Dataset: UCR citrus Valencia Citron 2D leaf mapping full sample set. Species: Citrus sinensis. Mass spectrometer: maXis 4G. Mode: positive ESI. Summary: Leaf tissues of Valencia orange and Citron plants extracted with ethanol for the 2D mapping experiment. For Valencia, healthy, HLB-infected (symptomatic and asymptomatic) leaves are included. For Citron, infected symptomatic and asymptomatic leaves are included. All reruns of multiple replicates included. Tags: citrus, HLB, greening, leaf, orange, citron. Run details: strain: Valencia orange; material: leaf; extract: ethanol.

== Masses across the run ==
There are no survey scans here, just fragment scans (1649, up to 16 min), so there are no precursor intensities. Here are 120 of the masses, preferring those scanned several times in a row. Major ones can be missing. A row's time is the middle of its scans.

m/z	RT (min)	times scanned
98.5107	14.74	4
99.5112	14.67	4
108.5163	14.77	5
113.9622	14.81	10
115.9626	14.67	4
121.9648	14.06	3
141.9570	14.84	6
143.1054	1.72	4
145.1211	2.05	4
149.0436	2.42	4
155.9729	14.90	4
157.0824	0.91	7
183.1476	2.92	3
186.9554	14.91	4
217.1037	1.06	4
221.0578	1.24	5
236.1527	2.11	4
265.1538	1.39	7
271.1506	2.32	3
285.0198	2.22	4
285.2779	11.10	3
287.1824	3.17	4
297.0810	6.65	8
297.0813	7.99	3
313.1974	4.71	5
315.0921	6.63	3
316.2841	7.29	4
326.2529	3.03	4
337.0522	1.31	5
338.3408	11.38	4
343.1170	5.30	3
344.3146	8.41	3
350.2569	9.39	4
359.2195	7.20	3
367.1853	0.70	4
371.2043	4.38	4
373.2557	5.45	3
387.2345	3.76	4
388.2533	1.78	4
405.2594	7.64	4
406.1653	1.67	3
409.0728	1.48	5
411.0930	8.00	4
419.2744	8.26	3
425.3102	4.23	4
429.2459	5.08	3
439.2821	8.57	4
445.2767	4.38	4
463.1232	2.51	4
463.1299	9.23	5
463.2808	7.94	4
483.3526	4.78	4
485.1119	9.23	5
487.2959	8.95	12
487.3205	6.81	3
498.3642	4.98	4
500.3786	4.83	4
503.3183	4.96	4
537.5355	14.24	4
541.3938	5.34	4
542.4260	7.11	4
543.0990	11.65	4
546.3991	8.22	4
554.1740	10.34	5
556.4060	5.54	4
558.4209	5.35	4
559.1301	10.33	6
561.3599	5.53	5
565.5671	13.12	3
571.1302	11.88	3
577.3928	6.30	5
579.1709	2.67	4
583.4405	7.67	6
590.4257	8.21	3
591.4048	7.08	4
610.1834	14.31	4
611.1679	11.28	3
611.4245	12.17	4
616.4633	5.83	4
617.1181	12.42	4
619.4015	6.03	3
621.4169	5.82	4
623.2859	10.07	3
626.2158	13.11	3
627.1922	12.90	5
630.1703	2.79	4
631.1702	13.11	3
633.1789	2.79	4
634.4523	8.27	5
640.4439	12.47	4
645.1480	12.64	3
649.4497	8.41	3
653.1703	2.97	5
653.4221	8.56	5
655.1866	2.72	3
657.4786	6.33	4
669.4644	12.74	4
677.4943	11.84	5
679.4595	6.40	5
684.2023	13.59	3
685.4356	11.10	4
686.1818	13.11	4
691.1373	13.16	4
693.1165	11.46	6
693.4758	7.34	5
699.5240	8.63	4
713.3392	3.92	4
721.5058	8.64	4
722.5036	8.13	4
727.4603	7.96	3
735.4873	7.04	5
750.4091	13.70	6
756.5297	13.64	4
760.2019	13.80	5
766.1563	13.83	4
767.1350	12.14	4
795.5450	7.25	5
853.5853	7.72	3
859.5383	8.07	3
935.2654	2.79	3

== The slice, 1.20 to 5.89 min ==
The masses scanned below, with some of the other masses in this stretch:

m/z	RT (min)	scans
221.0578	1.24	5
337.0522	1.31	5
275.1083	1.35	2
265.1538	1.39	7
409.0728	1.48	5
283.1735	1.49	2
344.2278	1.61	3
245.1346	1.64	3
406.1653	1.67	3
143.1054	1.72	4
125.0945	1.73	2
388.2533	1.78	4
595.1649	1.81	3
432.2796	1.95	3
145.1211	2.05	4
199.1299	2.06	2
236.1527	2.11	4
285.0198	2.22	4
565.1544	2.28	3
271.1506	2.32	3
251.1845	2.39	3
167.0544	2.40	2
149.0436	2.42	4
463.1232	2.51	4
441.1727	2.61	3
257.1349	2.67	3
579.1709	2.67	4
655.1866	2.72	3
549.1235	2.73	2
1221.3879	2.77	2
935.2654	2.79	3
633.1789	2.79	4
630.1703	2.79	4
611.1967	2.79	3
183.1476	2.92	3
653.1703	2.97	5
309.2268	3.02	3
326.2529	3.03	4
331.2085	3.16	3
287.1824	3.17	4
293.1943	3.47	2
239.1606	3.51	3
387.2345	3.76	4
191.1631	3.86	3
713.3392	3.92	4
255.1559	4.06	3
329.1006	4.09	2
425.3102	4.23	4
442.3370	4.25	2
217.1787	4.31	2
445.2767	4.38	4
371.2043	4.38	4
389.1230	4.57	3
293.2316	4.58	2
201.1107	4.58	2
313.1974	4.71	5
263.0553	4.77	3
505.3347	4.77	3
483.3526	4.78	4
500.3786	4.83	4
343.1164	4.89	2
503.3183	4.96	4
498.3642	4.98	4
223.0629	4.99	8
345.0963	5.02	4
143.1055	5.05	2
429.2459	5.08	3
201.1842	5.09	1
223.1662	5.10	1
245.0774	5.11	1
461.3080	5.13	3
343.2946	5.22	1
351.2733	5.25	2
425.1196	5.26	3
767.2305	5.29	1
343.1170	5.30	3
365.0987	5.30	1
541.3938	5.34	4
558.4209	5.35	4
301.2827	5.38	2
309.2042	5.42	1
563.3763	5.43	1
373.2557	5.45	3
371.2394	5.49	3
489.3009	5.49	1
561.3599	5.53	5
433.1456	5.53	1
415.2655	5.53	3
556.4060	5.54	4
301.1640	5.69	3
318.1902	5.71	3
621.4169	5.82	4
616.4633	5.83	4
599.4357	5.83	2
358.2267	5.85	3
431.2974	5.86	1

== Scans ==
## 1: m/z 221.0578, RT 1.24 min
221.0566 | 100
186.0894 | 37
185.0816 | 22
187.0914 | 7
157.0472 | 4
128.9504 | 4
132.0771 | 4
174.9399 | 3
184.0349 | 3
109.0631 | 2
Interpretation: C10H10ClN4+; most likely C10H9ClN4 as [M+H]+. No structure assigned.

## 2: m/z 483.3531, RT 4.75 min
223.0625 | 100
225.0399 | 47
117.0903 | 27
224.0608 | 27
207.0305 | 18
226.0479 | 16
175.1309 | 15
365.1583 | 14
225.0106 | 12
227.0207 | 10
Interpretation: Composition C24H51O9+; not identified further. This scan alone may not settle the call.

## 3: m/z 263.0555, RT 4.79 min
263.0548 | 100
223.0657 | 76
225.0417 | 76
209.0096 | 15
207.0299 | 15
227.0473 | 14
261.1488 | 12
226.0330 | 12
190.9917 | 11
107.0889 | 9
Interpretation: Reads as siloxane background ion.

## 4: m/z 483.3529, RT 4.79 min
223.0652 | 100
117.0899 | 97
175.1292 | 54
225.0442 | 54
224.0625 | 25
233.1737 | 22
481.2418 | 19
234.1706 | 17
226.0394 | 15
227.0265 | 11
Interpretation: Tentative composition C24H51O9+. Much of the strong signal is not assigned to this ion.

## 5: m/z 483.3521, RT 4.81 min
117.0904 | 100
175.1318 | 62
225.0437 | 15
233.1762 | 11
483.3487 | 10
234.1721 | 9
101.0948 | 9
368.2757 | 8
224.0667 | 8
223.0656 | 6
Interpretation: Fragments: 175.1318 C9H19O3+, 117.0904 C6H13O2+, 101.0948 C6H13O+. Tentatively PPG (8), CC(O)COC(C)COC(C)COC(C)COC(C)COC(C)COC(C)COC(C)CO (C24H50O9, [M+H]+). Likely class: Organooxygen compounds.
Ranked candidates for C24H50O9 [M+H]+:
  PPG (8), CC(O)COC(C)COC(C)COC(C)COC(C)COC(C)COC(C)COC(C)CO: 58%
  CC(O)COC(C)COC(C)COC(C)COCC(C)OCC(C)OCC(C)OCC(C)O: 6%
  OCCCOCCCOCCCOCCCOCCCOCCCOCCCOCCCO: 6%
  not listed: 30%

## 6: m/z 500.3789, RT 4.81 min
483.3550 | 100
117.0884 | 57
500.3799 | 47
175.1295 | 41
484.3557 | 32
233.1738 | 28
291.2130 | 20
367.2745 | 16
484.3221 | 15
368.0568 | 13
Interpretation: Appears at about the same time as scan 5, and the two masses fit one molecule, C24H50O9, as [M+H]+ there and [M+NH4]+ here. Fragments: 483.3550 C24H51O9+, 233.1738 C12H25O4+. [M+NH4]+ of C24H50O9; a weak lead is PPG (8), CC(O)COC(C)COC(C)COC(C)COC(C)COC(C)COC(C)COC(C)CO or something close to it.

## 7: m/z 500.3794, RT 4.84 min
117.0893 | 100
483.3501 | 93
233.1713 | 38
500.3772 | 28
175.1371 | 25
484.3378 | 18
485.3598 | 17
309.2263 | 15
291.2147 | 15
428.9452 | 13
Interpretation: Elutes with scan 5, and together they fit one molecule, C24H50O9, as [M+H]+ there and [M+NH4]+ here. So this ion is probably C24H54NO9+.

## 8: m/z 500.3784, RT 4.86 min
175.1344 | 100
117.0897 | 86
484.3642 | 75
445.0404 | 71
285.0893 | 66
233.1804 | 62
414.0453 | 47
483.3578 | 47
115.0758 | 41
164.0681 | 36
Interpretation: Elutes with scan 5, and together they fit one molecule, C24H50O9, as [M+H]+ there and [M+NH4]+ here. That would make the ion C24H54NO9+.

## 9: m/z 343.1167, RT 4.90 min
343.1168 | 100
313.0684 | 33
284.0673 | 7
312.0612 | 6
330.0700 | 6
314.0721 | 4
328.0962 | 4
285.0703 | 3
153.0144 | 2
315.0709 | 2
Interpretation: [M+H]+ of C19H18O6; a weak lead is 6-Demethoxytangeretin, COc1ccc(-c2cc(=O)c3c(OC)cc(OC)c(OC)c3o2)cc1 or something close to it. This scan alone may not settle the call.
Ranked candidates for C19H18O6 [M+H]+:
  6-Demethoxytangeretin, COc1ccc(-c2cc(=O)c3c(OC)cc(OC)c(OC)c3o2)cc1: 39%
  Scutellarein tetramethyl ether, COc1ccc(-c2cc(=O)c3c(OC)c(OC)c(OC)cc3o2)cc1: 4%
  not listed: 57%

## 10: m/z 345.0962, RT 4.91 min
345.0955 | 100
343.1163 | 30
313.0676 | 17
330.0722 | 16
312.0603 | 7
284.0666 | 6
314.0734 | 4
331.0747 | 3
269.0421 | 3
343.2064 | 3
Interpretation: Peaks explained: 313.0676 C17H13O6+, 269.0421 C15H9O5+. Composition C18H17O7+; not identified further. Likely class: Flavonoids.

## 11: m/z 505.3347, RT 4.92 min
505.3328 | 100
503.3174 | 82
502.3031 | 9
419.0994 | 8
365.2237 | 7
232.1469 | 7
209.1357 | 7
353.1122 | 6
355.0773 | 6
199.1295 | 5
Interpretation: Appears at about the same time as scan 5, and the two masses fit one molecule, C24H50O9, as [M+H]+ there and [M+Na]+ here. That would make the ion C24H50NaO9+.

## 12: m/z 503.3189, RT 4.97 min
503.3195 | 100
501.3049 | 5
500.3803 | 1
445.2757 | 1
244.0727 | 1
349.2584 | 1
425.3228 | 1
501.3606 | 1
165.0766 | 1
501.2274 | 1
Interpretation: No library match. Tentative formulas, best first: C26H47O9+, score 0.09.

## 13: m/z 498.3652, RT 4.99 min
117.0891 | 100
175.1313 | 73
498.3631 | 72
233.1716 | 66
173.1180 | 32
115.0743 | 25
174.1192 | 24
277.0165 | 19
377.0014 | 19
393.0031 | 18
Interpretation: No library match. Tentative formulas, best first: C30H48N3O3+, score 0.11.

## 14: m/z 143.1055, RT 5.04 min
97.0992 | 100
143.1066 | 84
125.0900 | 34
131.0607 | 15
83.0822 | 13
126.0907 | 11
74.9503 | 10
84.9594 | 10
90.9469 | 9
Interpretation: Composition C8H15O2+; not identified further. This scan alone may not settle the call.

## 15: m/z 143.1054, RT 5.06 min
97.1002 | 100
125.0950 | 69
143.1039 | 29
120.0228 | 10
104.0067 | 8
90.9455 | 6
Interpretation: C8H15O2+; most likely C8H14O2 as [M+H]+. No structure assigned. This scan alone may not settle the call.
Ranked candidates for C8H14O2 [M+H]+:
  CCCC1CCCC(=O)O1: 14%
  gamma-Octanolactone, CCCCC1CCC(=O)O1: 11%
  3,6,6-trimethyloxan-2-one, CC1CCC(C)(C)OC1=O: 3%
  not listed: 72%

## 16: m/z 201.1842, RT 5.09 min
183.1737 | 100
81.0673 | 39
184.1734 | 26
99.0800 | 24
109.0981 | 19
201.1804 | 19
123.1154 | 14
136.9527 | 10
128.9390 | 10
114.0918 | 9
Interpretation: Assigned ions: 183.1737 C12H23O+, 123.1154 C9H15+, 99.0800 C6H11O+. Tentative composition C12H25O2+.
Ranked candidates for C12H24O2 [M+H]+:
  dodec-4-ene-6,7-diol, CCCC=CC(O)C(O)CCCCC: 8%
  3-hydroxydodecan-4-one, CCCCCCCCC(=O)C(O)CC: 4%
  2-hydroxydodecan-3-one, CCCCCCCCCC(=O)C(C)O: 4%
  not listed: 84%

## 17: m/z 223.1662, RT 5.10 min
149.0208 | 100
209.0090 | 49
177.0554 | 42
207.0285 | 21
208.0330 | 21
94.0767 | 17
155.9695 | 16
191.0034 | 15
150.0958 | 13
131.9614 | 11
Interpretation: Tentative composition C12H24NaO2+. Another ion of the same compound would help confirm this. Much of the strong signal is not assigned to this ion.

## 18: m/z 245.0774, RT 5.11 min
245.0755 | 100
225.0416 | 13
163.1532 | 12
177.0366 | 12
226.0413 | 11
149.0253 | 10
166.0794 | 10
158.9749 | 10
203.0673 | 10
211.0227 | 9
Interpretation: Tentative composition C12H14NaO4+. This scan alone may not settle the call.

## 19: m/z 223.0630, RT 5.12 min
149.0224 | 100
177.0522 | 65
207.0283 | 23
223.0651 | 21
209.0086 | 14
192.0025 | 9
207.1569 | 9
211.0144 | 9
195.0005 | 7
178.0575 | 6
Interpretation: Likely calcium adduct ion: CaC10H15O3+.

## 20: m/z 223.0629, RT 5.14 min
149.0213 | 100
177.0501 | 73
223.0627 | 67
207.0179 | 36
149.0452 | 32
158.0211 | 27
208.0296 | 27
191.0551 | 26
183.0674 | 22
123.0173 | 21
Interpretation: Likely calcium adduct ion: CaC10H15O3+. This scan alone may not settle the call.

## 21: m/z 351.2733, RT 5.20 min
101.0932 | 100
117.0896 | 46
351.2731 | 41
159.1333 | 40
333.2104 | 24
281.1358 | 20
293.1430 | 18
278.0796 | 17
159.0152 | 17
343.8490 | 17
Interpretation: Tentative composition C18H39O6+. This scan alone may not settle the call. Much of the strong signal is not assigned to this ion.

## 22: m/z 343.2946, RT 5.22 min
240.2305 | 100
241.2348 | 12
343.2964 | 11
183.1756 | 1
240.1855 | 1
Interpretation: Composition C19H39N2O3+; not identified further. Likely class: Carboxylic acids and derivatives.

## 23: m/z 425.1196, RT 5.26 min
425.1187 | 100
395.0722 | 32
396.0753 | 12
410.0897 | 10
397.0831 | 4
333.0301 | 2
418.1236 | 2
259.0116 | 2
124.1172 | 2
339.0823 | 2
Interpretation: C21H22NaO8+; most likely C21H22O8 as [M+Na]+. No structure assigned. Likely class: Flavonoids. This scan alone may not settle the call.

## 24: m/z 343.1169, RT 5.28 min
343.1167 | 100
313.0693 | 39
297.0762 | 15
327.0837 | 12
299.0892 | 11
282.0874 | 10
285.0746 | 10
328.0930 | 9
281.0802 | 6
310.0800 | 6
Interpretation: Fragment formulas: 327.0837 C18H15O6+, 313.0693 C17H13O6+, 297.0762 C17H13O5+. Scutellarein tetramethyl ether, C19H18O6, [M+H]+, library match (level 2). SMILES COc1ccc(-c2cc(=O)c3c(OC)c(OC)c(OC)cc3o2)cc1. Class: Phenylpropanoids and polyketides / Flavonoids.

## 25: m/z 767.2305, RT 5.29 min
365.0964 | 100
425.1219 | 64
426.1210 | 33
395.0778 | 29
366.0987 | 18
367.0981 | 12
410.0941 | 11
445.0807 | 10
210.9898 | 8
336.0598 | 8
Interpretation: Tentative composition C40H40NaO14+.

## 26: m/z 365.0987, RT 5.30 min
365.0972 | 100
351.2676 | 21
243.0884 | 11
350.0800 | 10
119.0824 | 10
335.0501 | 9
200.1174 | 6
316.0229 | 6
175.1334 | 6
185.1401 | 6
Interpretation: Comes out with scan 24, and together they fit one molecule, C19H18O6, as [M+H]+ there and [M+Na]+ here. The ion is then C19H18NaO6+.

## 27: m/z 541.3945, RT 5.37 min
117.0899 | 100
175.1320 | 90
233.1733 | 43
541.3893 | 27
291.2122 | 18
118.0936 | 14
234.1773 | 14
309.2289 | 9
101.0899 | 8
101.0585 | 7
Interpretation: [M+H]+ of C27H56O10, probably PPG (9), CC(O)COC(C)COC(C)COC(C)COC(C)COC(C)COC(C)COC(C)COC(C)CO. Likely class: Organooxygen compounds. This scan alone may not settle the call.
Ranked candidates for C27H56O10 [M+H]+:
  PPG (9), CC(O)COC(C)COC(C)COC(C)COC(C)COC(C)COC(C)COC(C)COC(C)CO: 79%
  not listed: 21%

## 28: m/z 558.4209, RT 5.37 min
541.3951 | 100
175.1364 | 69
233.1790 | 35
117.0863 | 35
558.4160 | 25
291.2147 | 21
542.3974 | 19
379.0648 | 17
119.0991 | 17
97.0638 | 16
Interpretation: Appears at about the same time as scan 27, and the two masses fit one molecule, C27H56O10, as [M+H]+ there and [M+NH4]+ here. The ion is then C27H60NO10+.

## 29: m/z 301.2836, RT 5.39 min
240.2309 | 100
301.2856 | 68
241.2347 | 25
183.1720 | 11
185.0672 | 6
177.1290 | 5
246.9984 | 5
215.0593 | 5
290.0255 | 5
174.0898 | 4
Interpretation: C17H37N2O2+; most likely C17H36N2O2 as [M+H]+. No structure assigned. This scan alone may not settle the call.
Ranked candidates for C17H36N2O2 [M+H]+:
  lauramidopropyl dimethylamine oxide, CCCCCCCCCCCC(=O)NCCC[N+](C)(C)[O-]: 45%
  not listed: 55%

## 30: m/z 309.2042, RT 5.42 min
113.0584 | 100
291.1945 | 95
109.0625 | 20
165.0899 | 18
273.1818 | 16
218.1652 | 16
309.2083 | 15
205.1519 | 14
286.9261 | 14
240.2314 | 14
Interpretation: Composition C18H29O4+; not identified further. This scan alone may not settle the call.

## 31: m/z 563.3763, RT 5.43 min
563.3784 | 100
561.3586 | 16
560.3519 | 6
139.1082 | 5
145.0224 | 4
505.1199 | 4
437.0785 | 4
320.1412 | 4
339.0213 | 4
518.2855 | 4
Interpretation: Tentative composition C27H56NaO10+. Another ion of the same compound would help confirm this.

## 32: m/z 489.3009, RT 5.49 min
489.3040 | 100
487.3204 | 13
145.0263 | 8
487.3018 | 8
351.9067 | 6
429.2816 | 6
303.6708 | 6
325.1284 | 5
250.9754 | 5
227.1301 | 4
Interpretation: Tentative composition C23H46NaO9+. Another ion of the same compound would help confirm this.

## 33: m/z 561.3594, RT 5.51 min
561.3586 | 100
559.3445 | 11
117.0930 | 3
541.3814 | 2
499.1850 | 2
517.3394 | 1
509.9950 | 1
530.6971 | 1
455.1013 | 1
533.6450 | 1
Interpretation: Tentative composition C27H54NaO10+. Another ion of the same compound would help confirm this.

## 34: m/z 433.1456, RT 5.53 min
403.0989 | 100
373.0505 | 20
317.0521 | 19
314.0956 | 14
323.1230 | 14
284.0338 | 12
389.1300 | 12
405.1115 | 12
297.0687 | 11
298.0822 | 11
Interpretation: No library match. No formula scored well. Mass differences fit C2H4 to 405.1115.

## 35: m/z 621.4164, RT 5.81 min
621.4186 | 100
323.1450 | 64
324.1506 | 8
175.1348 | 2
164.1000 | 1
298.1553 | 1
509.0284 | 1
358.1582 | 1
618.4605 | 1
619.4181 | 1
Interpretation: Tentatively PPG (10), CC(O)COC(C)COC(C)COC(C)COC(C)COC(C)COC(C)COC(C)COC(C)COC(C)CO (C30H62O11, [M+Na]+). Another ion of the same compound would help confirm this.

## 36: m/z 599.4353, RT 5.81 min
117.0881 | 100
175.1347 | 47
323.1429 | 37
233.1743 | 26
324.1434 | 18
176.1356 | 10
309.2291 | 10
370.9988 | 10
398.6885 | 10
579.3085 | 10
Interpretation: Comes out with scan 35, and the two masses fit one molecule, C30H62O11, as [M+Na]+ there and [M+H]+ here. The ion is then C30H63O11+.

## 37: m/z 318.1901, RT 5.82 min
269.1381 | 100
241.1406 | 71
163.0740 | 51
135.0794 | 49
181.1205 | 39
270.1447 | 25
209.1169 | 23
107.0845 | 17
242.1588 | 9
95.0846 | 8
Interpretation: Assigned ions: 269.1381 C14H21O5+, 181.1205 C11H17O2+, 163.0740 C10H11O2+, 135.0794 C9H11O+. C15H28NO6+; most likely C15H24O6 as [M+NH4]+. No structure assigned.

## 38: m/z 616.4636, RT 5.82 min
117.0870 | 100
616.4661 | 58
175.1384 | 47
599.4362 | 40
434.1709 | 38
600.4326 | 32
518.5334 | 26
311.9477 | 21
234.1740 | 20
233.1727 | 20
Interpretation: Appears at about the same time as scan 35, and together they fit one molecule, C30H62O11, as [M+Na]+ there and [M+NH4]+ here. So this ion is probably C30H66NO11+.

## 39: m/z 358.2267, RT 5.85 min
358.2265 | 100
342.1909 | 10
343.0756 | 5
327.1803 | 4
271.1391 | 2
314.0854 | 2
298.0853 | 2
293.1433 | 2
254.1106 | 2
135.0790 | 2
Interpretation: Tentative composition C24H28N3+.

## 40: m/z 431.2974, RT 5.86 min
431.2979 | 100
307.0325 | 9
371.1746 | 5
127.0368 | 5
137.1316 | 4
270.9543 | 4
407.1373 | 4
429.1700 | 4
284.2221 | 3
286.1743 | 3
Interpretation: Tentative composition C21H44NaO7+. Another ion of the same compound would help confirm this.

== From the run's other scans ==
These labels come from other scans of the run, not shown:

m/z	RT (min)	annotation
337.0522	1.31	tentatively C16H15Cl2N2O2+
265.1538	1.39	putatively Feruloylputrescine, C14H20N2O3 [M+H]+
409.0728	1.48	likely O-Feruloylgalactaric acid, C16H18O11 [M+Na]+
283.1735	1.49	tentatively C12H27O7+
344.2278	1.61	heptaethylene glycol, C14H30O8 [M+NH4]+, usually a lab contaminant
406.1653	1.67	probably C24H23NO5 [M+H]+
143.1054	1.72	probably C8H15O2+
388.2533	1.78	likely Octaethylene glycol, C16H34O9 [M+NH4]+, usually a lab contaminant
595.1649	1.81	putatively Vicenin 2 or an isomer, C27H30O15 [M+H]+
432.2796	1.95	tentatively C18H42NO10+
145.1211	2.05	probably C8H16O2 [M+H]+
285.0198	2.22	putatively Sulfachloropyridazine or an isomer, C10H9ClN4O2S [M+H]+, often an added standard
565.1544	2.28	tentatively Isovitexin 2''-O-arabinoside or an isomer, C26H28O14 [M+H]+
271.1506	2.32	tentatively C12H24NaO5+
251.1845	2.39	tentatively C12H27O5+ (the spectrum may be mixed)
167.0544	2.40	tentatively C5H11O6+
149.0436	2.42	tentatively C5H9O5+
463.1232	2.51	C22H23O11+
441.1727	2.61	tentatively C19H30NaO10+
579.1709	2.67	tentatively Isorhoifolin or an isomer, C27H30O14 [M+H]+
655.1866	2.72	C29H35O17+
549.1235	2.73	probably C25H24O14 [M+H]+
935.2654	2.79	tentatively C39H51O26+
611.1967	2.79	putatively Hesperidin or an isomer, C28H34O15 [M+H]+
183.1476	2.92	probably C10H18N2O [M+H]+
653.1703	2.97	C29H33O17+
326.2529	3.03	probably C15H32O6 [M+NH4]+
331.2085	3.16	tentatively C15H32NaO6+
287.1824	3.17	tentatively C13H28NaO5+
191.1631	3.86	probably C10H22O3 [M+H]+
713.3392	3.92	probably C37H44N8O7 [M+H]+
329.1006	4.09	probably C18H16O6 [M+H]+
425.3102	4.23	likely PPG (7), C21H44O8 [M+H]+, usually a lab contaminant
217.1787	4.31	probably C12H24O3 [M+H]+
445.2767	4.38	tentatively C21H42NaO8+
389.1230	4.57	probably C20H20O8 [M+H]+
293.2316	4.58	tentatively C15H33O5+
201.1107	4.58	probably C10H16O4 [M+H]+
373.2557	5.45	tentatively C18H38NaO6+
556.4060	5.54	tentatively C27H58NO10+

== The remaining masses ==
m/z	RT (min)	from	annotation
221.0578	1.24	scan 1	probably C10H9ClN4 [M+H]+
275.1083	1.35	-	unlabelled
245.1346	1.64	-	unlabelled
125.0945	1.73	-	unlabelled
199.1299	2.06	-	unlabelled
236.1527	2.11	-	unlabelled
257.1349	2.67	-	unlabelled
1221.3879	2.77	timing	probably [2M+H]+ of the molecule that gives 611.1967 (putatively Hesperidin or an isomer)
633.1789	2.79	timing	probably [M+Na]+ of the molecule that gives 611.1967 (putatively Hesperidin or an isomer)
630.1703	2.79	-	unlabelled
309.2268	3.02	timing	probably [M+H]+ of the molecule that gives 326.2529 (C15H32O6)
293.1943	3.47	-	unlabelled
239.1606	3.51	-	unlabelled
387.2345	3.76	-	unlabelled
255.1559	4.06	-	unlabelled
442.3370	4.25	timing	probably [M+NH4]+ of the molecule that gives 425.3102 (likely PPG (7)), usually a lab contaminant
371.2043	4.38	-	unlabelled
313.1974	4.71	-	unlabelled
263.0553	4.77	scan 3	probably a siloxane background ion
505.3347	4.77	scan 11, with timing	probably [M+Na]+ of the molecule that gives 483.3526 (tentatively PPG (8)), usually a lab contaminant
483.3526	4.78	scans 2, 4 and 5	tentatively PPG (8), C24H50O9 [M+H]+, usually a lab contaminant
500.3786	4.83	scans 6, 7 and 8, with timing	probably [M+NH4]+ of the molecule that gives 483.3526 (tentatively PPG (8)), usually a lab contaminant
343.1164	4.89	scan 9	tentatively 6-Demethoxytangeretin or an isomer, C19H18O6 [M+H]+
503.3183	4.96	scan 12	unlabelled
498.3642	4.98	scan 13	unlabelled
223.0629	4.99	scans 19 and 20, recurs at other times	probably a calcium adduct ion (perhaps background, or a peak's tail)
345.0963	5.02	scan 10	C18H17O7+
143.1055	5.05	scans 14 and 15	probably C8H14O2 [M+H]+
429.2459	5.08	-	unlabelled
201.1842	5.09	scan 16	tentatively C12H25O2+
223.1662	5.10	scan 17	tentatively C12H24NaO2+ (the spectrum may be mixed)
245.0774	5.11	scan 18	tentatively C12H14NaO4+
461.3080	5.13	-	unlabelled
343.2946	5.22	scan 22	C19H39N2O3+
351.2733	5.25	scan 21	tentatively C18H39O6+ (the spectrum may be mixed)
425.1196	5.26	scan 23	probably C21H22O8 [M+Na]+
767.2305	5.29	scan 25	tentatively C40H40NaO14+
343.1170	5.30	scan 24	putatively Scutellarein tetramethyl ether, C19H18O6 [M+H]+
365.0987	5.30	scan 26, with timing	probably [M+Na]+ of the molecule that gives 343.1170 (putatively Scutellarein tetramethyl ether)
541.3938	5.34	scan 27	likely PPG (9), C27H56O10 [M+H]+, usually a lab contaminant
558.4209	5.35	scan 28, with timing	probably [M+NH4]+ of the molecule that gives 541.3938 (likely PPG (9)), usually a lab contaminant
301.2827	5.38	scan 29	probably C17H36N2O2 [M+H]+
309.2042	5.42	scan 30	probably C18H29O4+
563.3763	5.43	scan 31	tentatively C27H56NaO10+
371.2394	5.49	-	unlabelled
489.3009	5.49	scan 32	tentatively C23H46NaO9+
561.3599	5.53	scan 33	tentatively C27H54NaO10+
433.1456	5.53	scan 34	unlabelled
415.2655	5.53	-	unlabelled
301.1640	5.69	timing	probably [M+H]+ of the molecule that gives 318.1902 (C15H24O6)
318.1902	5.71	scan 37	probably C15H24O6 [M+NH4]+
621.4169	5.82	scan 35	tentatively PPG (10), C30H62O11 [M+Na]+, usually a lab contaminant
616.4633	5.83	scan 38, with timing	probably [M+NH4]+ of the molecule that gives 621.4169 (tentatively PPG (10)), usually a lab contaminant
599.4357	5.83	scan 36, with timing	probably [M+H]+ of the molecule that gives 621.4169 (tentatively PPG (10)), usually a lab contaminant
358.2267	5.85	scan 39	tentatively C24H28N3+
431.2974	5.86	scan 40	tentatively C21H44NaO7+

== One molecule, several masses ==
- At 2.79 min, 3 masses probably come from one molecule, putatively Hesperidin or an isomer (C28H34O15): 611.1967 [M+H]+, 633.1789 [M+Na]+ and 1221.3879 [2M+H]+.
- At 3.03 min, 2 masses probably come from one molecule, C15H32O6: 326.2529 [M+NH4]+ and 309.2268 [M+H]+.
- At 4.23 min, 2 masses probably come from one molecule, likely PPG (7) (C21H44O8), usually a lab contaminant: 425.3102 [M+H]+ and 442.3370 [M+NH4]+.
- At 4.78 min, 3 masses probably come from one molecule, tentatively PPG (8) (C24H50O9), usually a lab contaminant: 483.3526 [M+H]+, 505.3347 [M+Na]+ and 500.3786 [M+NH4]+.
- At 5.30 min, 2 masses probably come from one molecule, putatively Scutellarein tetramethyl ether (C19H18O6): 343.1170 [M+H]+ and 365.0987 [M+Na]+.
- At 5.34 min, 2 masses probably come from one molecule, likely PPG (9) (C27H56O10), usually a lab contaminant: 541.3938 [M+H]+ and 558.4209 [M+NH4]+.
- At 5.71 min, 2 masses probably come from one molecule, C15H24O6: 318.1902 [M+NH4]+ and 301.1640 [M+H]+.
- At 5.82 min, 3 masses probably come from one molecule, tentatively PPG (10) (C30H62O11), usually a lab contaminant: 621.4169 [M+Na]+, 599.4357 [M+H]+ and 616.4633 [M+NH4]+.